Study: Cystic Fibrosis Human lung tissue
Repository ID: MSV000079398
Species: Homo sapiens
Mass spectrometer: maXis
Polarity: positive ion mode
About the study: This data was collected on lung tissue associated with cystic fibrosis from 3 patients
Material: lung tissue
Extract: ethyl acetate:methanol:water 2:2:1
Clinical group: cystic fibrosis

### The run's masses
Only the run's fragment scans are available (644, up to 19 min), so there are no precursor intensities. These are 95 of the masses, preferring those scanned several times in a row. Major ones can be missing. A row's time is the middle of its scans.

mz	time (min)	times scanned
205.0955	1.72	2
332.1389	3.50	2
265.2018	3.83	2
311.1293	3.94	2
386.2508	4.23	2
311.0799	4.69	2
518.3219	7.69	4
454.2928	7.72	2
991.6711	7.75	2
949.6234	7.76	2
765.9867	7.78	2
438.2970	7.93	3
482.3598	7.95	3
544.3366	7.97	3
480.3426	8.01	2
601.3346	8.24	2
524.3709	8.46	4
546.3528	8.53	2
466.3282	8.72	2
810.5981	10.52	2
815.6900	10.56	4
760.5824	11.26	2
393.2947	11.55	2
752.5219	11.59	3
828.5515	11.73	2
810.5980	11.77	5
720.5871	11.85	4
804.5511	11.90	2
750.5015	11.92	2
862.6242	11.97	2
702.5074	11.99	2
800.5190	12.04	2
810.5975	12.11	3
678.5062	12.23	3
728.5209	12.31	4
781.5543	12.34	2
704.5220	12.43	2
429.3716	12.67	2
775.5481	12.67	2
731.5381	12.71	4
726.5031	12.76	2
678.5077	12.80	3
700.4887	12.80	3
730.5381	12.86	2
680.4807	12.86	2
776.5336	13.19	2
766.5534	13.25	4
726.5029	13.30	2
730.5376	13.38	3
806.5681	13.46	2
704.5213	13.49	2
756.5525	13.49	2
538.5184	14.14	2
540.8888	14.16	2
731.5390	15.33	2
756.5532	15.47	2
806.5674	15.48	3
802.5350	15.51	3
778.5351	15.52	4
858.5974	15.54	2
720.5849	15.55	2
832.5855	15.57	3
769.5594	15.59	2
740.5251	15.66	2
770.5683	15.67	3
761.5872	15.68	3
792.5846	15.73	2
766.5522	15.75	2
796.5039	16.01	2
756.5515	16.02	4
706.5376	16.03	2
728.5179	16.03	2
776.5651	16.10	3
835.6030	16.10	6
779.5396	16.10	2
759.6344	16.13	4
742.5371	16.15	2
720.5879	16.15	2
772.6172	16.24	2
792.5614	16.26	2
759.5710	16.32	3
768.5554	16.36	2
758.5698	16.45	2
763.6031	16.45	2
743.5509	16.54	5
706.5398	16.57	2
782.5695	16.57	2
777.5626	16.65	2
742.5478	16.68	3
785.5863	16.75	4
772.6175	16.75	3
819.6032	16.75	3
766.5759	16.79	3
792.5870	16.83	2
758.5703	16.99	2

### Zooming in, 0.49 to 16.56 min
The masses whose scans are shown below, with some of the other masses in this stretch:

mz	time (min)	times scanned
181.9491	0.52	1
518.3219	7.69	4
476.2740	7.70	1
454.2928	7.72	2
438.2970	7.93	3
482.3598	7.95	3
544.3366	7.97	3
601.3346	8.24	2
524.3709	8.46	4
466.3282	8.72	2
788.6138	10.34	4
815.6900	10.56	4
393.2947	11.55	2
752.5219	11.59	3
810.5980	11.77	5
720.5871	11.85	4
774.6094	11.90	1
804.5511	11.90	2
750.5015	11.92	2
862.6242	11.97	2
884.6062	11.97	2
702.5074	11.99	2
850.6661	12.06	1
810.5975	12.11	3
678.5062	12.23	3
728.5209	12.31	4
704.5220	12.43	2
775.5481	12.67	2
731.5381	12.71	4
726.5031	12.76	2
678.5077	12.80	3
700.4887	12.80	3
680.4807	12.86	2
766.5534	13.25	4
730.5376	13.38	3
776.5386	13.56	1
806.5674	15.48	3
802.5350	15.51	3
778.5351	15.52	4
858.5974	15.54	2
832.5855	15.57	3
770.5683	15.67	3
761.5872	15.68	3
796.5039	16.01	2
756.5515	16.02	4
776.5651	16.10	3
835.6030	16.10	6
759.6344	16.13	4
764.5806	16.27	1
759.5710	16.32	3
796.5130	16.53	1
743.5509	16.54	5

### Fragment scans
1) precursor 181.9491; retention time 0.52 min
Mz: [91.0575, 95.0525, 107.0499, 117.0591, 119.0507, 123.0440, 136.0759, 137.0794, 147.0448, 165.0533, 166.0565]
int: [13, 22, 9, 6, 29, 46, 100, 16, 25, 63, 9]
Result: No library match. No confident formula.

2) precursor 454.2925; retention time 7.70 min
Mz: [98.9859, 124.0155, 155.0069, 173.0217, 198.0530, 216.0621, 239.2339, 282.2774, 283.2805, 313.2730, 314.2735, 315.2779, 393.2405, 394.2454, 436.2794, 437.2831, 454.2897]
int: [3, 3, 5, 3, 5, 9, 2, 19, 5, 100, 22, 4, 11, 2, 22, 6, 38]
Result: [M+H]+ of LPE 16:0, C21H44NO7P (rule-based lipid annotation). The spectrum gives chain length, not branching or attachment site.
Annotated peaks: 454.2897 = C21H45NO7P+ (precursor) | 436.2794 = C21H43NO6P+ | 313.2730 = C19H37O3+ | 282.2774 = C18H36NO+ | 216.0621 = C5H15NO6P+

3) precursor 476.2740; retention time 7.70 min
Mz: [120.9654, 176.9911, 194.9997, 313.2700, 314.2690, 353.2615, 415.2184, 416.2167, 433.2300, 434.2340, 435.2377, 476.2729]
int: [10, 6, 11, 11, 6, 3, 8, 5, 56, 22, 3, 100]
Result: Comes out with scan 2, and the two masses fit one molecule, C21H44NO7P, as [M+H]+ there and [M+Na]+ here. A weak lead: LPE 16:0, C21H44NO7P, [M+Na]+. This ion alone may not settle the call. (p = 0.58).
Annotated peaks: 476.2729 = C21H44NNaO7P+ (precursor) | 433.2300 = C19H39NaO7P+ | 416.2167 = C18H36NNaO6P+ | 415.2184 = C19H37NaO6P+ | 314.2690 = C18H36NO3+ | 176.9911 = C3H7NaO5P+

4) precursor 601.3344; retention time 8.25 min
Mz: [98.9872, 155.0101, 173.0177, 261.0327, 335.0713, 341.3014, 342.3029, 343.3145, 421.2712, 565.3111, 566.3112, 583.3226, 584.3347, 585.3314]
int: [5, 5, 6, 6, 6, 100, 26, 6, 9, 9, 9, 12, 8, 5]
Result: Probably LPI 18:0, C27H53O12P, as [M+H]+. (p = 0.78).
Annotated peaks: 583.3226 = C27H52O11P+ | 565.3111 = C27H50O10P+ | 421.2712 = C21H42O6P+ | 341.3014 = C21H41O3+ | 335.0713 = C9H20O11P+ | 155.0101 = C3H8O5P+

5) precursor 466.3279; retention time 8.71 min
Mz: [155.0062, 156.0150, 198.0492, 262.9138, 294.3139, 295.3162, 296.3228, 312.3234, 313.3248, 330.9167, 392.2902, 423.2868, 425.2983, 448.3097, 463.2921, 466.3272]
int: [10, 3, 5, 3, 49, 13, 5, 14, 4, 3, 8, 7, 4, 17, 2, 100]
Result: Likely formula C23H48NO6P ([M+H]+, ion C23H49NO6P+). A better scan would help confirm this. (p = 0.82).
Annotated peaks: 466.3272 = C23H49NO6P+ (precursor) | 425.2983 = C21H46O6P+ | 423.2868 = C21H44O6P+ | 392.2902 = C20H43NO4P+ | 312.3234 = C20H42NO+ | 294.3139 = C20H40N+

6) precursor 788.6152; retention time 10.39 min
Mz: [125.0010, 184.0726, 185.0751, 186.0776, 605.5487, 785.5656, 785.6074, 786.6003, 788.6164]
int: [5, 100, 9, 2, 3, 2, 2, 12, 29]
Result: Lipid: PC 36:1 (C44H86NO8P, [M+H]+). Sum composition; the individual chains are not resolved.

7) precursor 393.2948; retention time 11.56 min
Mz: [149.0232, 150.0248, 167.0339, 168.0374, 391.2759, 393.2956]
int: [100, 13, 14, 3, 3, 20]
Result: Best ion formula, uncertain: C22H42NaO4+. A better scan would help confirm this.

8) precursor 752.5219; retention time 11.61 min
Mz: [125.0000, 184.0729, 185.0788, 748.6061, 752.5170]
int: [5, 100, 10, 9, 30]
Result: Likely formula C42H74NO8P ([M+H]+, ion C42H75NO8P+). (p = 0.87)

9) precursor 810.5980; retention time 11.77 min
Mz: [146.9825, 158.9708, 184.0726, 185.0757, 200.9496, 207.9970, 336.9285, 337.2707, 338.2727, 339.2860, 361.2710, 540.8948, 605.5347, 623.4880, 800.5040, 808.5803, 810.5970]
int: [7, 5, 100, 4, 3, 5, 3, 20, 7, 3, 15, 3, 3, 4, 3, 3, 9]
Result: Probably PC 38:4, C46H84NO8P, as [M+H]+. A better scan would help confirm this. (p = 0.90).
Annotated peaks: 810.5970 = C46H85NO8P+ (precursor) | 361.2710 = C23H37O3+ | 337.2707 = C21H37O3+

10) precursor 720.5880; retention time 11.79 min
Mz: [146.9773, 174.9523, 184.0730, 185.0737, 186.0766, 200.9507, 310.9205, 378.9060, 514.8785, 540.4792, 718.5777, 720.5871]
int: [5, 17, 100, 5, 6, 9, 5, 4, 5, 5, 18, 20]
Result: Probably PC O-32:0, C40H82NO7P, as [M+H]+. A better scan would help confirm this. (p = 0.86)

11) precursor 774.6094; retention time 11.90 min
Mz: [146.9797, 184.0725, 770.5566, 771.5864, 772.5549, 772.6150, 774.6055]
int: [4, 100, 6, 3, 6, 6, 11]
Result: A weak lead: SM 37:3;O3, C42H81N2O7P, [M+NH4]+. (p = 0.51)

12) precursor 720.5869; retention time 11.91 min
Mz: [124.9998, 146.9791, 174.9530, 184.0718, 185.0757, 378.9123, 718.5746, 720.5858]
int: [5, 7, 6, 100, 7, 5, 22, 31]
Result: Probably PC O-32:0, C40H82NO7P, as [M+H]+. (p = 0.89)

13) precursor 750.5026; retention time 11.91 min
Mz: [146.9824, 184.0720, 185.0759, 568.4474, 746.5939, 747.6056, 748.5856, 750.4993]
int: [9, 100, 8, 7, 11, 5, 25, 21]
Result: Best ion formula, uncertain: C40H74NNaO8P+. This ion alone may not settle the call. (p = 0.85)

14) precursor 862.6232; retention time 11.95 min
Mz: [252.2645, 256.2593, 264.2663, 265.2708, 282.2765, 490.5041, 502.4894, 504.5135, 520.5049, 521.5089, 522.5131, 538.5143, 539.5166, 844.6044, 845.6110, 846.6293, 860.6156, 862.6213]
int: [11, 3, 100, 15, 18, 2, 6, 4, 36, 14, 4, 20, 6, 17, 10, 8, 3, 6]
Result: A weak lead: Hex2Cer 34:1;O2, C46H87NO13, [M+H]+. A better scan would help confirm this. (p = 0.58).
Annotated peaks: 538.5143 = C34H68NO3+ | 520.5049 = C34H66NO2+ | 282.2765 = C18H36NO+ | 264.2663 = C18H34N+

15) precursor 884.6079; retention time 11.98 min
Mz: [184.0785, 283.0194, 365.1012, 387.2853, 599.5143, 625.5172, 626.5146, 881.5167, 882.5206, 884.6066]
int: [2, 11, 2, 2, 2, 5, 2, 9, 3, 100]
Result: Appears at about the same time as scan 14, and together they fit one molecule, C46H87NO13, as [M+H]+ there and [M+Na]+ here. That would make the ion C46H87NNaO13+.

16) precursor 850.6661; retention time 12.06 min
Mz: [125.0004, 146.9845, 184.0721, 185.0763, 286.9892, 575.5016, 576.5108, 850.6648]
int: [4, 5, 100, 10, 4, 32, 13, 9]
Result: Likely formula C50H92NO7P ([M+H]+, ion C50H93NO7P+). (p = 0.76).
Annotated peaks: 850.6648 = C50H93NO7P+ (precursor) | 576.5108 = C33H71NO4P+ | 575.5016 = C37H67O4+

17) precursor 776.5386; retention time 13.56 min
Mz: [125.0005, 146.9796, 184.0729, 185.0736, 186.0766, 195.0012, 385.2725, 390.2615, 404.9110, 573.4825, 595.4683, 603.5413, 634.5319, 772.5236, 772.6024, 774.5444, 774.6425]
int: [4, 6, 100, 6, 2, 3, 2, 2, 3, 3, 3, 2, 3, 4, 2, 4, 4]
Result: Best ion formula, uncertain: C41H79NO10P+.

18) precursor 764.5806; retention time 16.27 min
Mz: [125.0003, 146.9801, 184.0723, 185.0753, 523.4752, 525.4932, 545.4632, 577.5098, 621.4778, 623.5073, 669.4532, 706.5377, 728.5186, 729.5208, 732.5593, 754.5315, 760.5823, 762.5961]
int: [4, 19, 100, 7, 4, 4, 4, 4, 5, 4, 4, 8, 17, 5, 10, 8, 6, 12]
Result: Probably PS O-35:0, C41H82NO9P, as [M+H]+. (p = 0.73).
Annotated peaks: 706.5377 = C38H77NO8P+

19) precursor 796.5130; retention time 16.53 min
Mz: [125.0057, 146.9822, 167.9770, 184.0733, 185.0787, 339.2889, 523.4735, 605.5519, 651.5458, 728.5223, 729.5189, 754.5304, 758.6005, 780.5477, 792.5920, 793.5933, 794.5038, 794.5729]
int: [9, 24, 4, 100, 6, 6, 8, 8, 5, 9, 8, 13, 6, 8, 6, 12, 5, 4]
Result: Probably PS 37:5, C43H74NO10P, as [M+H]+. (p = 0.73).
Annotated peaks: 339.2889 = C21H39O3+

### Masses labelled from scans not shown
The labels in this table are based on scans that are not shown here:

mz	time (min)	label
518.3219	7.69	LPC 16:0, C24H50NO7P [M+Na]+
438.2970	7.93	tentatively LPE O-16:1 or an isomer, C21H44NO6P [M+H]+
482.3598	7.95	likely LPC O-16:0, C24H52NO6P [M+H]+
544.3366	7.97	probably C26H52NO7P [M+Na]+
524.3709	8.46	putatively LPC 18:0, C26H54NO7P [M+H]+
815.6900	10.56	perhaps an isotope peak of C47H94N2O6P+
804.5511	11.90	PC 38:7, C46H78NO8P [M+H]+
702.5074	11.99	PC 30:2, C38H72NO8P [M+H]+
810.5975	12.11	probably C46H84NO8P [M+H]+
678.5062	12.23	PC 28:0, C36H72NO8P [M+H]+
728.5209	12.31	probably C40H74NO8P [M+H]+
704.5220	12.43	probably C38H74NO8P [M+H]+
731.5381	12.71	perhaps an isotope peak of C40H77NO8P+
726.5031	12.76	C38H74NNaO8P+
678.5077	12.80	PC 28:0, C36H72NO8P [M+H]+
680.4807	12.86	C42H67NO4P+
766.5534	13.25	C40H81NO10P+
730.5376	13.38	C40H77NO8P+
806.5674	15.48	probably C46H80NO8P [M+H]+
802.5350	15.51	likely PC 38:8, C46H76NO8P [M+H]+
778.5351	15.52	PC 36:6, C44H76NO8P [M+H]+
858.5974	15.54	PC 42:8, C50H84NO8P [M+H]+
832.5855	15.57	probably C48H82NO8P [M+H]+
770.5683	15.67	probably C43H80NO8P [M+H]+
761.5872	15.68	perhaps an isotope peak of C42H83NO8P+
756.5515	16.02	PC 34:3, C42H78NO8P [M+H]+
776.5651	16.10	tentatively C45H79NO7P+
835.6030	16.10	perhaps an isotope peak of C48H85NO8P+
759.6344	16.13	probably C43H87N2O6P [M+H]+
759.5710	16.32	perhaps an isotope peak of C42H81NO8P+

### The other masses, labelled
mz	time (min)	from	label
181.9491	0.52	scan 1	no label
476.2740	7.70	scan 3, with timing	probably [M+Na]+ of the molecule that gives 454.2928 (LPE 16:0)
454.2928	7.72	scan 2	LPE 16:0, C21H44NO7P [M+H]+
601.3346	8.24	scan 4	likely LPI 18:0, C27H53O12P [M+H]+
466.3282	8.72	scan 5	probably C23H48NO6P [M+H]+
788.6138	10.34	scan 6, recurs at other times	PC 36:1, C44H86NO8P [M+H]+ (perhaps background, or a peak's tail)
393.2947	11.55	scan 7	tentatively C22H42NaO4+
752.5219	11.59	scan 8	probably C42H74NO8P [M+H]+
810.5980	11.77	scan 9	likely PC 38:4, C46H84NO8P [M+H]+
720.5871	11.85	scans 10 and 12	likely PC O-32:0, C40H82NO7P [M+H]+
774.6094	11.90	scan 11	tentatively SM 37:3;O3, C42H81N2O7P [M+NH4]+
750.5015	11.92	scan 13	tentatively C40H74NNaO8P+
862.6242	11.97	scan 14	tentatively Hex2Cer 34:1;O2, C46H87NO13 [M+H]+
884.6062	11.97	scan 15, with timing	probably [M+Na]+ of the molecule that gives 862.6242 (tentatively Hex2Cer 34:1;O2)
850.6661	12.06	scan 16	probably C50H92NO7P [M+H]+
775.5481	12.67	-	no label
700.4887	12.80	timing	probably [M+Na]+ of the molecule that gives 678.5077 (PC 28:0)
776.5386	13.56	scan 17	tentatively C41H79NO10P+
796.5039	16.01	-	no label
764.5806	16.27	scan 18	likely PS O-35:0, C41H82NO9P [M+H]+
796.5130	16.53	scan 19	likely PS 37:5, C43H74NO10P [M+H]+
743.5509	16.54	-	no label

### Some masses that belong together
- At 7.72 min, 2 masses probably come from one molecule, LPE 16:0 (C21H44NO7P): 454.2928 [M+H]+ and 476.2740 [M+Na]+.
- At 11.97 min, 2 masses probably come from one molecule, tentatively Hex2Cer 34:1;O2 (C46H87NO13): 862.6242 [M+H]+ and 884.6062 [M+Na]+.
- At 12.80 min, 2 masses probably come from one molecule, PC 28:0 (C36H72NO8P): 678.5077 [M+H]+ and 700.4887 [M+Na]+.